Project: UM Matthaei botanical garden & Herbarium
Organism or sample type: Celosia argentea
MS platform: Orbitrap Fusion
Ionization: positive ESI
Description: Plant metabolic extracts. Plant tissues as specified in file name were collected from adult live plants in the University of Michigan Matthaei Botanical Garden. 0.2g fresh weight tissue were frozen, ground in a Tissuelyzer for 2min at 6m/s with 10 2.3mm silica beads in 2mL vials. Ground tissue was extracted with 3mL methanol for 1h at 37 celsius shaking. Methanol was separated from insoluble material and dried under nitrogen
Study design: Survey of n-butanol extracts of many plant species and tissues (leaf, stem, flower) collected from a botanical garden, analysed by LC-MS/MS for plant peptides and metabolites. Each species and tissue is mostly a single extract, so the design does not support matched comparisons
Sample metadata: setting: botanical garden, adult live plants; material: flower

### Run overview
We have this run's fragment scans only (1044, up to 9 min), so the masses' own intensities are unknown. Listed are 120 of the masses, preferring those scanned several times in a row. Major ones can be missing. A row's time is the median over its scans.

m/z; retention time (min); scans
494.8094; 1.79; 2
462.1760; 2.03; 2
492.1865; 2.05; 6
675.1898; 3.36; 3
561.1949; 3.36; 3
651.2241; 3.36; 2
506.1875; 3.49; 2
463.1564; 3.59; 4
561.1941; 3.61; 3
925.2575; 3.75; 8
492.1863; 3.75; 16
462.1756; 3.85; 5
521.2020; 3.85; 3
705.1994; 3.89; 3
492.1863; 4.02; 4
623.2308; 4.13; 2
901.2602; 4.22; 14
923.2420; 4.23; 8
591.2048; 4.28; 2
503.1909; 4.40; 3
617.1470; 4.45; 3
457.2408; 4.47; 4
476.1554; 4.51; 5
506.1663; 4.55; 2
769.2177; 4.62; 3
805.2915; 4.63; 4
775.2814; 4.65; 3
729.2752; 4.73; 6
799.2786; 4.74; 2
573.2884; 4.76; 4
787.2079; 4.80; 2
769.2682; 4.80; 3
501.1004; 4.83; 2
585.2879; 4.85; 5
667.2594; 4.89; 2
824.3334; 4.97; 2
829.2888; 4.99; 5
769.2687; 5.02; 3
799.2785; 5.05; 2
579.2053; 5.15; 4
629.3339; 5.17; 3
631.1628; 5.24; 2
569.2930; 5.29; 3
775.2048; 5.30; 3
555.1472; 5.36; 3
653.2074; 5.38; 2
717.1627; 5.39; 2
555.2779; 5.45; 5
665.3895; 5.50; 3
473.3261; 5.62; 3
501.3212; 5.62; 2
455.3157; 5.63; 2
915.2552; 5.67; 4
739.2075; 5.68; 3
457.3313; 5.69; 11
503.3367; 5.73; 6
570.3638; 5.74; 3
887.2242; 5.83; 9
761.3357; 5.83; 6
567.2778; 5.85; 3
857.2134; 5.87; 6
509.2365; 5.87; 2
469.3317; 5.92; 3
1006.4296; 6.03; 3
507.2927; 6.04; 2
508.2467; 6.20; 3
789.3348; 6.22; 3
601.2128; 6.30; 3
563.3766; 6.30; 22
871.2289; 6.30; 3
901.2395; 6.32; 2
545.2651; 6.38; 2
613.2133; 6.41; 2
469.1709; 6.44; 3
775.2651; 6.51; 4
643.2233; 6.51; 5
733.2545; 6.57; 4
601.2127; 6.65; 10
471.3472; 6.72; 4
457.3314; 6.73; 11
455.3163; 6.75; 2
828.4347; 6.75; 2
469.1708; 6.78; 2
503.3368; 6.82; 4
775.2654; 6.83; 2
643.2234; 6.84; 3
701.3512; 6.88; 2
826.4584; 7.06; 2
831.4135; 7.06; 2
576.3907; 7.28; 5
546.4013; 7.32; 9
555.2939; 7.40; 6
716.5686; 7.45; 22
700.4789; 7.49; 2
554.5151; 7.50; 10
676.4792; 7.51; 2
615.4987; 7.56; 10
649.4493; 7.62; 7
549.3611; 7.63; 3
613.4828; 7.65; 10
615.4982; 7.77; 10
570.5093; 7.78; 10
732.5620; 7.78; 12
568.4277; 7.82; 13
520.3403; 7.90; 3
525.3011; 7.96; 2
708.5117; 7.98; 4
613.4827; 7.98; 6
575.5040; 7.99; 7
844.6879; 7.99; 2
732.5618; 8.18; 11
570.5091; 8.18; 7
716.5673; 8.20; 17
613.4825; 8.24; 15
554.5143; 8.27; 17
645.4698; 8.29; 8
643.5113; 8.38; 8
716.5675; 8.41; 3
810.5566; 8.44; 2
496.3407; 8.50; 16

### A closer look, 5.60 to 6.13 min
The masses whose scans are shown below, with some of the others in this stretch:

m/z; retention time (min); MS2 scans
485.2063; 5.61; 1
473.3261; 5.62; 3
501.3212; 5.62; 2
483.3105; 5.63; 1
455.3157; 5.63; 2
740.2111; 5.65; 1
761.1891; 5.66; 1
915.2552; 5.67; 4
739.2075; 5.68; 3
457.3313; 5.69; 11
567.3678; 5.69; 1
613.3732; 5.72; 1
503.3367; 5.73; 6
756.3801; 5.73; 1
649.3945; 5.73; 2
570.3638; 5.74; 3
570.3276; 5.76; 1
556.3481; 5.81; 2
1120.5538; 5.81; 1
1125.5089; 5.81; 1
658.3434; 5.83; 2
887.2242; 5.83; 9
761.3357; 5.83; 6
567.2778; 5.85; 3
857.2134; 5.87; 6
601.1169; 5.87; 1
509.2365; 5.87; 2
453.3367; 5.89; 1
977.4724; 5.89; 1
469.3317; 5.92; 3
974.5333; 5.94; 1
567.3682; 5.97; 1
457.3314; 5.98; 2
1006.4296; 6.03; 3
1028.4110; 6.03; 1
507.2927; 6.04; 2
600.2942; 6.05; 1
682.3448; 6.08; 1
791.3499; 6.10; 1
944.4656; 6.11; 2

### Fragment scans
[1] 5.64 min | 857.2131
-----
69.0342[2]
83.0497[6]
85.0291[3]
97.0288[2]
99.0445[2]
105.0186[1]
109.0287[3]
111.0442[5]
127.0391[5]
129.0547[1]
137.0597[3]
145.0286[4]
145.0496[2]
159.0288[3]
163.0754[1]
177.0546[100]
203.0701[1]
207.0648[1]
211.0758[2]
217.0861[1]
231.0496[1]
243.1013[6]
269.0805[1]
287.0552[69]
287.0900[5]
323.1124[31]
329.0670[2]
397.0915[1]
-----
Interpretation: The ion is C40H41O21+.
Assigned peaks: 83.0497 = C5H7O+; 111.0442 = C6H7O2+; 127.0391 = C6H7O3+; 145.0286 = C9H5O2+; 177.0546 = C10H9O3+; 243.1013 = C15H15O3+; 287.0552 = C15H11O6+; 323.1124 = C16H19O7+

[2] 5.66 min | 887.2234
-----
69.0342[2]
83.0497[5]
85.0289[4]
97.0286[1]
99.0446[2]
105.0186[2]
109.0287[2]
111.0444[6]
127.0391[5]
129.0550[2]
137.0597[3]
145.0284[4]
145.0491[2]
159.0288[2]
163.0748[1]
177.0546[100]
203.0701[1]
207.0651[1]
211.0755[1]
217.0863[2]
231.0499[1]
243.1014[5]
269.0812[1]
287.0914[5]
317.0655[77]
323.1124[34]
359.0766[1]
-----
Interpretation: The ion is C41H43O22+.
Assigned peaks: 83.0497 = C5H7O+; 111.0444 = C6H7O2+; 127.0391 = C6H7O3+; 145.0284 = C9H5O2+; 177.0546 = C10H9O3+; 243.1014 = C15H15O3+; 287.0914 = C16H15O5+; 317.0655 = C16H13O7+; 323.1124 = C16H19O7+

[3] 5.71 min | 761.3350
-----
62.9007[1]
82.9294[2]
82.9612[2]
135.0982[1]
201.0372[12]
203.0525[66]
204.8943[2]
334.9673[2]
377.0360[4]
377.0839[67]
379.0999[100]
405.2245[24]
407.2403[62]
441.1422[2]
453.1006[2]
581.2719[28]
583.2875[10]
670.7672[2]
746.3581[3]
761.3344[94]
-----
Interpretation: Likely formula C37H54O15 ([M+Na]+, ion C37H54NaO15+).
Assigned peaks: 201.0372 = C6H10NaO6+; 203.0525 = C6H12NaO6+; 377.0839 = C16H18NaO9+; 379.0999 = C16H20NaO9+; 405.2245 = C21H34NaO6+; 407.2403 = C21H36NaO6+; 581.2719 = C31H42NaO9+; 583.2875 = C31H44NaO9+; 761.3344 = precursor

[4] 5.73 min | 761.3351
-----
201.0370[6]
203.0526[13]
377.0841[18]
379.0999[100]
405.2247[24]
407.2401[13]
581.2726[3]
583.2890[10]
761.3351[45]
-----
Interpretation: Likely formula C37H54O15 ([M+Na]+, ion C37H54NaO15+).
Assigned peaks: 201.0370 = C6H10NaO6+; 203.0526 = C6H12NaO6+; 377.0841 = C16H18NaO9+; 379.0999 = C16H20NaO9+; 405.2247 = C21H34NaO6+; 407.2401 = C21H36NaO6+; 761.3351 = precursor

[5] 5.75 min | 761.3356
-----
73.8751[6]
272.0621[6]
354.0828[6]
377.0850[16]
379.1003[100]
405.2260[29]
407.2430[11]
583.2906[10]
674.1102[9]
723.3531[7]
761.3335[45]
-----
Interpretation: Likely formula C37H54O15 ([M+Na]+, ion C37H54NaO15+).
Assigned peaks: 377.0850 = C16H18NaO9+; 379.1003 = C16H20NaO9+; 407.2430 = C23H35O6+; 583.2906 = C33H43O9+; 761.3335 = precursor

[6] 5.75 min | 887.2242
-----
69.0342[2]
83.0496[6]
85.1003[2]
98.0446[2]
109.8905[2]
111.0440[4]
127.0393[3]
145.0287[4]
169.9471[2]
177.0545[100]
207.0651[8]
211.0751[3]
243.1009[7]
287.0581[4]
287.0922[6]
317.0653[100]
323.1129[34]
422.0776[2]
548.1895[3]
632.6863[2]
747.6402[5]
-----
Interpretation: Likely formula C41H42O22 ([M+H]+, ion C41H43O22+).
Assigned peaks: 83.0496 = C5H7O+; 145.0287 = C9H5O2+; 177.0545 = C10H9O3+; 207.0651 = C11H11O4+; 243.1009 = C15H15O3+; 287.0922 = C16H15O5+; 317.0653 = C16H13O7+; 323.1129 = C16H19O7+
Possible structures for C41H42O22 [M+H]+ (probability): COc1cc(C=CC(=O)OC2C(C)OC(OC3C(Oc4c(-c5ccc(O)c(OC)c5)oc5cc(O)cc(O)c5c4=O)OC(COC(=O)CC(=O)O)C(O)C3O)C(O)C2O)ccc1O (in silico): 0.12; not listed: 0.88

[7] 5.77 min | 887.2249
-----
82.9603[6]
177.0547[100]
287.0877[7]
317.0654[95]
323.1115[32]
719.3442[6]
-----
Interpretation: Likely formula C41H42O22 ([M+H]+, ion C41H43O22+). Class: Flavonoids.
Assigned peaks: 177.0547 = C10H9O3+; 317.0654 = C16H13O7+
Possible structures for C41H42O22 [M+H]+ (probability): COc1cc(C=CC(=O)OC2C(C)OC(OC3C(Oc4c(-c5ccc(O)c(OC)c5)oc5cc(O)cc(O)c5c4=O)OC(COC(=O)CC(=O)O)C(O)C3O)C(O)C2O)ccc1O (in silico): 0.12; not listed: 0.88

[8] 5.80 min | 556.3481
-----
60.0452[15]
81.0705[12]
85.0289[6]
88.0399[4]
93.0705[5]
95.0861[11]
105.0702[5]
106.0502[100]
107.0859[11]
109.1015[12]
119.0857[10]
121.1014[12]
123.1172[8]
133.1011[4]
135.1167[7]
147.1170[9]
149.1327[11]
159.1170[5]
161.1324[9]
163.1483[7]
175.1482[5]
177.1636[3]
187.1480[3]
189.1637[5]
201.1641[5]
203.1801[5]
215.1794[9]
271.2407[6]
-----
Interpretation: The ion is C29H50NO9+.
Assigned peaks: 60.0452 = C2H6NO+; 81.0705 = C6H9+; 85.0289 = C4H5O2+; 93.0705 = C7H9+; 95.0861 = C7H11+; 105.0702 = C8H9+; 106.0502 = C3H8NO3+; 107.0859 = C8H11+; 109.1015 = C8H13+; 119.0857 = C9H11+; 121.1014 = C9H13+; 123.1172 = C9H15+; 133.1011 = C10H13+; 135.1167 = C10H15+; 147.1170 = C11H15+; 149.1327 = C11H17+; 159.1170 = C12H15+; 161.1324 = C12H17+; 163.1483 = C12H19+; 175.1482 = C13H19+; 189.1637 = C14H21+; 201.1641 = C15H21+; 203.1801 = C15H23+; 215.1794 = C16H23+

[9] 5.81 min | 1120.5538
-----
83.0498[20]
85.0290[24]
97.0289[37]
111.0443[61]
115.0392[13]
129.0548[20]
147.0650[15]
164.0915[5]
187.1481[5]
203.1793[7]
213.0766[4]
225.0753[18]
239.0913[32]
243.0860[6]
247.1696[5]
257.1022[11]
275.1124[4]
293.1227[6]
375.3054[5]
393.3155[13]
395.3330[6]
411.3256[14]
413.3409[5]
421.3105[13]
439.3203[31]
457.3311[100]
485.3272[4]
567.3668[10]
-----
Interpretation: Tentatively Celosin I, CC1OC(OC(=O)C23CCC(C)(C)CC2C2=CCC4C5(C)CC(O)C(OC6OC(C(=O)O)C(O)C(O)C6O)C(C)(C(=O)O)C5CCC4(C)C2(C)CC3)C(OC2OC(C)C(OC3OCC(O)C(O)C3O)C(O)C2O)C(O)C1O or a related isomer (C53H82O24, [M+NH4]+).
Assigned peaks: 83.0498 = C5H7O+; 85.0290 = C4H5O2+; 97.0289 = C5H5O2+; 111.0443 = C6H7O2+; 115.0392 = C5H7O3+; 129.0548 = C6H9O3+; 147.0650 = C6H11O4+; 164.0915 = C6H14NO4+; 187.1481 = C14H19+; 203.1793 = C15H23+; 213.0766 = C10H13O5+; 225.0753 = C11H13O5+; 239.0913 = C12H15O5+; 243.0860 = C11H15O6+; 247.1696 = C16H23O2+; 257.1022 = C12H17O6+; 275.1124 = C12H19O7+; 293.1227 = C12H21O8+; 375.3054 = C28H39+; 393.3155 = C28H41O+; 411.3256 = C28H43O2+; 413.3409 = C28H45O2+; 421.3105 = C29H41O2+; 439.3203 = C29H43O3+; 457.3311 = C29H45O4+; 485.3272 = C30H45O5+
Possible structures for C53H82O24 [M+NH4]+ (probability): Celosin I, CC1OC(OC(=O)C23CCC(C)(C)CC2C2=CCC4C5(C)CC(O)C(OC6OC(C(=O)O)C(O)C(O)C6O)C(C)(C(=O)O)C5CCC4(C)C2(C)CC3)C(OC2OC(C)C(OC3OCC(O)C(O)C3O)C(O)C2O)C(O)C1O: 0.18; CC1OC(OC(=O)C23CCC(C)(C)CC2C2=CCC4C5(C(=O)O)CCC(O)C(C)(C(=O)O)C5CCC4(C)C2(C)CC3)C(OC2OC(C)C(OC3OC(CO)C(OC4OCC(O)C(O)C4O)C(O)C3O)C(O)C2O)C(O)C1O: 0.05; not listed: 0.77

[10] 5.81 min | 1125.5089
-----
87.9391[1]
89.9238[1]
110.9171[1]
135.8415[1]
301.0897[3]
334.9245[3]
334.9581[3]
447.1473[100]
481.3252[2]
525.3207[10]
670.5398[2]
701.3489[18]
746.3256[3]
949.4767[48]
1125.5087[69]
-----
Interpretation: Comes out with scan 9, and together they fit one molecule, C53H82O24, as [M+NH4]+ there and [M+Na]+ here. Tentatively Celosin I, CC1OC(OC(=O)C23CCC(C)(C)CC2C2=CCC4C5(C)CC(O)C(OC6OC(C(=O)O)C(O)C(O)C6O)C(C)(C(=O)O)C5CCC4(C)C2(C)CC3)C(OC2OC(C)C(OC3OCC(O)C(O)C3O)C(O)C2O)C(O)C1O or a related isomer (C53H82O24, [M+Na]+). Class: Prenol lipids.
Assigned peaks: 447.1473 = C17H28NaO12+; 701.3489 = C36H54NaO12+; 949.4767 = C47H74NaO18+; 1125.5087 = precursor
Possible structures for C53H82O24 [M+Na]+ (probability): Celosin I, CC1OC(OC(=O)C23CCC(C)(C)CC2C2=CCC4C5(C)CC(O)C(OC6OC(C(=O)O)C(O)C(O)C6O)C(C)(C(=O)O)C5CCC4(C)C2(C)CC3)C(OC2OC(C)C(OC3OCC(O)C(O)C3O)C(O)C2O)C(O)C1O: 0.40; not listed: 0.60

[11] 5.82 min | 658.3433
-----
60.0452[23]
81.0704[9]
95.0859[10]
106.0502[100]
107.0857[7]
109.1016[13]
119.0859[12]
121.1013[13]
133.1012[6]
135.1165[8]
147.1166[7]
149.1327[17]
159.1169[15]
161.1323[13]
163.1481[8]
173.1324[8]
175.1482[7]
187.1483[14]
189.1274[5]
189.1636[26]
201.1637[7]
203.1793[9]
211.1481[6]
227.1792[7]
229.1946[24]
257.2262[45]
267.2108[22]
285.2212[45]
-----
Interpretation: Likely formula C32H51NO13 ([M+H]+, ion C32H52NO13+).
Assigned peaks: 60.0452 = C2H6NO+; 81.0704 = C6H9+; 95.0859 = C7H11+; 106.0502 = C3H8NO3+; 107.0857 = C8H11+; 109.1016 = C8H13+; 119.0859 = C9H11+; 121.1013 = C9H13+; 133.1012 = C10H13+; 135.1165 = C10H15+; 147.1166 = C11H15+; 149.1327 = C11H17+; 159.1169 = C12H15+; 161.1323 = C12H17+; 163.1481 = C12H19+; 173.1324 = C13H17+; 175.1482 = C13H19+; 187.1483 = C14H19+; 189.1274 = C13H17O+; 189.1636 = C14H21+; 201.1637 = C15H21+; 203.1793 = C15H23+; 211.1481 = C16H19+; 227.1792 = C17H23+; 229.1946 = C17H25+; 257.2262 = C19H29+; 267.2108 = C20H27+; 285.2212 = C20H29O+

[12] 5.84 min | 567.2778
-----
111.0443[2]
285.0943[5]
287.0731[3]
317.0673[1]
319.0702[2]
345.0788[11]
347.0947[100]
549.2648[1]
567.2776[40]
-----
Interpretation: Likely formula C27H44O11 ([M+Na]+, ion C27H44NaO11+).
Assigned peaks: 285.0943 = C11H18NaO7+; 345.0788 = C12H18NaO10+; 347.0947 = C12H20NaO10+; 567.2776 = precursor

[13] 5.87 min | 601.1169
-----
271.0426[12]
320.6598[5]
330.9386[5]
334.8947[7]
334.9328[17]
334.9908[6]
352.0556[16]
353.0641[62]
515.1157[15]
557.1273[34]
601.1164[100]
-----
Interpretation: Likely formula C26H26O15 ([M+Na]+, ion C26H26NaO15+).
Assigned peaks: 271.0426 = C9H12NaO8+; 352.0556 = C17H13NaO7+•; 353.0641 = C17H14NaO7+; 515.1157 = C23H24NaO12+ loss of C3H2O3; 557.1273 = C25H26NaO13+ loss of CO2; 601.1164 = precursor
Possible structures for C26H26O15 [M+Na]+ (probability): COc1cc(O)c2c(=O)c(OC3OC(COC(=O)CC(=O)O)C(O)C(O)C3O)c(-c3ccc(O)c(OC)c3)oc2c1 (in silico): 0.11; not listed: 0.89

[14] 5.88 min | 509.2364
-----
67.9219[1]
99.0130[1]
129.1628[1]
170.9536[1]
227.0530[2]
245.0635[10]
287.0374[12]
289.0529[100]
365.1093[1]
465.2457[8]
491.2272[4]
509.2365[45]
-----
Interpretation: Likely formula C24H38O10 ([M+Na]+, ion C24H38NaO10+).
Assigned peaks: 245.0635 = C8H14NaO7+; 287.0374 = C9H12NaO9+; 289.0529 = C9H14NaO9+; 465.2457 = C23H38NaO8+ loss of CO2; 491.2272 = C24H36NaO9+ loss of H2O; 509.2365 = precursor

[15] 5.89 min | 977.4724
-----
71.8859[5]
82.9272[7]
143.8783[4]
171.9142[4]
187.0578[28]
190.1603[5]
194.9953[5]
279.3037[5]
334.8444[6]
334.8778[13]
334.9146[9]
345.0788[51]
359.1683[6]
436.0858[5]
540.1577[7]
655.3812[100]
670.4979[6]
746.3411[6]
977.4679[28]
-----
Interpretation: Tentative composition C48H74NaO19+.
Assigned peaks: 187.0578 = C6H12NaO5+; 345.0788 = C12H18NaO10+; 359.1683 = C15H28NaO8+; 655.3812 = C36H56NaO9+; 977.4679 = precursor

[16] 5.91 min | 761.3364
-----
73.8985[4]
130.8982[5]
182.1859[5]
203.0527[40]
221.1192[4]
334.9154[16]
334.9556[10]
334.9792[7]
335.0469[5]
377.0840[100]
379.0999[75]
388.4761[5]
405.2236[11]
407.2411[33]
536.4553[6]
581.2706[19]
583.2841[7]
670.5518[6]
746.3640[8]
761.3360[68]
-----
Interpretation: Likely formula C37H54O15 ([M+Na]+, ion C37H54NaO15+).
Assigned peaks: 203.0527 = C6H12NaO6+; 377.0840 = C16H18NaO9+; 379.0999 = C16H20NaO9+; 405.2236 = C21H34NaO6+; 407.2411 = C21H36NaO6+; 581.2706 = C31H42NaO9+; 761.3360 = precursor

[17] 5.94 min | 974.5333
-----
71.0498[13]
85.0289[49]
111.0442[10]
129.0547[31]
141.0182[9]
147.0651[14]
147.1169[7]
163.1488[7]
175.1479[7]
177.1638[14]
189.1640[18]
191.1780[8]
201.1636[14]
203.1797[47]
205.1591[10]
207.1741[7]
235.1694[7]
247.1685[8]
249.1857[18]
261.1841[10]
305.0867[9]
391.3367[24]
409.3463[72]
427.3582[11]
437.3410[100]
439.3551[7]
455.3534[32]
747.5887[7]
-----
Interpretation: Likely formula C48H76O19 ([M+NH4]+, ion C48H80NO19+). Class: Prenol lipids.
Assigned peaks: 71.0498 = C4H7O+; 85.0289 = C4H5O2+; 111.0442 = C6H7O2+; 129.0547 = C6H9O3+; 141.0182 = C6H5O4+; 147.0651 = C6H11O4+; 147.1169 = C11H15+; 163.1488 = C12H19+; 175.1479 = C13H19+; 177.1638 = C13H21+; 189.1640 = C14H21+; 201.1636 = C15H21+; 203.1797 = C15H23+; 205.1591 = C14H21O+; 207.1741 = C14H23O+; 235.1694 = C15H23O2+; 247.1685 = C16H23O2+; 249.1857 = C16H25O2+; 305.0867 = C12H17O9+; 391.3367 = C29H43+; 409.3463 = C29H45O+; 427.3582 = C29H47O2+; 437.3410 = C30H45O2+; 455.3534 = C30H47O3+
Possible structures for C48H76O19 [M+NH4]+ (probability): CC1OC(OC2C(O)C(OC3C(O)CC4(C)C(CCC5(C)C4CC=C4C6CC(C)(C)CCC6(C(=O)OC6OC(CO)C(O)C(O)C6O)CCC45C)C3(C)C)OC(C(=O)O)C2O)C(O)C(O)C1O: 0.13; not listed: 0.87

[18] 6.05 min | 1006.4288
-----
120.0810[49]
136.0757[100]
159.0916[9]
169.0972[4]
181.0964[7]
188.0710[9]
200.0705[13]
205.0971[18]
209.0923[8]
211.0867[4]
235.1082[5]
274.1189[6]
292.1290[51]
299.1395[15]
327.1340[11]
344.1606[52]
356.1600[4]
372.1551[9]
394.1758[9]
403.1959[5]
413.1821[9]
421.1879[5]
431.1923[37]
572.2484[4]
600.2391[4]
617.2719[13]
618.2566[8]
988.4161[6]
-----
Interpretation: Low-mass fragments fit 159.0916 C10H11N2+, 136.0757 C8H10NO+, 120.0810 C8H10N+. Commonly read as 136.0757 (tyrosine immonium), 120.0810 (phenylalanine immonium), though other structures fit.

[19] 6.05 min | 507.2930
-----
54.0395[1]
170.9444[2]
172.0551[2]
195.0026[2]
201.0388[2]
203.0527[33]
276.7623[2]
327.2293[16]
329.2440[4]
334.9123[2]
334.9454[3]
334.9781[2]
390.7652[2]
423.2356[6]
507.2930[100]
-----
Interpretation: Likely formula C26H44O8 ([M+Na]+, ion C26H44NaO8+). Class: Prenol lipids.
Assigned peaks: 201.0388 = C8H9O6+; 203.0527 = C6H12NaO6+; 327.2293 = C20H32NaO2+; 423.2356 = C21H36NaO7+ loss of C5H8O; 507.2930 = precursor

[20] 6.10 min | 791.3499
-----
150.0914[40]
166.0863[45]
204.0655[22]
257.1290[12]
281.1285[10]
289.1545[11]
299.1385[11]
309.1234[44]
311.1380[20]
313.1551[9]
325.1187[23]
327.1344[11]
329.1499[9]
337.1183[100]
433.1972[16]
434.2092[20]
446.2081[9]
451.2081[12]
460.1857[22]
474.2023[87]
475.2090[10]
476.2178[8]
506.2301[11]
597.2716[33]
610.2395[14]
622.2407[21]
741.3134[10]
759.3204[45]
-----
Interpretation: Tentative composition C41H51N4O12+.
Assigned peaks: 150.0914 = C9H12NO+; 166.0863 = C9H12NO2+; 204.0655 = C11H10NO3+; 257.1290 = C15H17N2O2+; 281.1285 = C17H17N2O2+; 289.1545 = C16H21N2O3+; 299.1385 = C17H19N2O3+; 309.1234 = C18H17N2O3+; 313.1551 = C18H21N2O3+; 325.1187 = C18H17N2O4+; 327.1344 = C18H19N2O4+; 329.1499 = C18H21N2O4+; 337.1183 = C19H17N2O4+; 433.1972 = C22H29N2O7+; 446.2081 = C26H28N3O4+; 451.2081 = C22H31N2O8+; 460.1857 = C26H26N3O5+; 474.2023 = C27H28N3O5+; 475.2090 = C24H31N2O8+; 476.2178 = C27H30N3O5+; 610.2395 = C31H36N3O10+; 622.2407 = C32H36N3O10+; 741.3134 = C40H45N4O10+

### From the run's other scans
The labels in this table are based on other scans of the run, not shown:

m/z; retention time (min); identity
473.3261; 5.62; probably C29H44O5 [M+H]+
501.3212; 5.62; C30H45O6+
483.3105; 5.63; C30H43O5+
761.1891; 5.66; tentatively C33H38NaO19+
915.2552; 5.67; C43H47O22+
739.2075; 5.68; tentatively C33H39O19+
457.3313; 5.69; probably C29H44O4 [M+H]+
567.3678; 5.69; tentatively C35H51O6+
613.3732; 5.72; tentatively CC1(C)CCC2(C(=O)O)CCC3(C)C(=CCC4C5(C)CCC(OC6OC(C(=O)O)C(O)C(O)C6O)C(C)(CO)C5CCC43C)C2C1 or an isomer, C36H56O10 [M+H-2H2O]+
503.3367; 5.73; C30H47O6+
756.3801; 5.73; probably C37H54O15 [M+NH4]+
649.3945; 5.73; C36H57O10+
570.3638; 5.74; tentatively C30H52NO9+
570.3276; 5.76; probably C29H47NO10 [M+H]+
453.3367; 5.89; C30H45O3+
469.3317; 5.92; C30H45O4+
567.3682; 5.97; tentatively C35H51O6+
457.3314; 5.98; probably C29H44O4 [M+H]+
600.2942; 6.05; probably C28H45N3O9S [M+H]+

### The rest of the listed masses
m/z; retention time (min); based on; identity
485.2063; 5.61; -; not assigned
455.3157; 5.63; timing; probably [M+H-H2O]+ of the molecule that gives 473.3261 (C29H44O5)
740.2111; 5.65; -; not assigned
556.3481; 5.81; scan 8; C29H50NO9+
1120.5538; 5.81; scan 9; tentatively Celosin I or an isomer, C53H82O24 [M+NH4]+
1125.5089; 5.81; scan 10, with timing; probably [M+Na]+ of the molecule that gives 1120.5538 (tentatively Celosin I or an isomer)
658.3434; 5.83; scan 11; probably C32H51NO13 [M+H]+
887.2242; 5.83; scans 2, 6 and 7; probably C41H42O22 [M+H]+
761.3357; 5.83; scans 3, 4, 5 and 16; probably C37H54O15 [M+Na]+
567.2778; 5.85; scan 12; probably C27H44O11 [M+Na]+
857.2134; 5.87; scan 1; C40H41O21+
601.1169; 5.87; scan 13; probably C26H26O15 [M+Na]+
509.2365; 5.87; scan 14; probably C24H38O10 [M+Na]+
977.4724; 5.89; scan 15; tentatively C48H74NaO19+
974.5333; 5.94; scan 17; probably C48H76O19 [M+NH4]+
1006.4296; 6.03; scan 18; not assigned
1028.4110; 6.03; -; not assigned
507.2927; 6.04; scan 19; probably C26H44O8 [M+Na]+
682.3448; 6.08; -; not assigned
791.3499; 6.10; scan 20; tentatively C41H51N4O12+
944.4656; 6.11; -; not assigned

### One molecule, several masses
- At 5.62 min, 2 masses probably come from one molecule, C29H44O5: 473.3261 [M+H]+ and 455.3157 [M+H-H2O]+.
- At 5.81 min, 2 masses probably come from one molecule, tentatively Celosin I or an isomer (C53H82O24): 1120.5538 [M+NH4]+ and 1125.5089 [M+Na]+.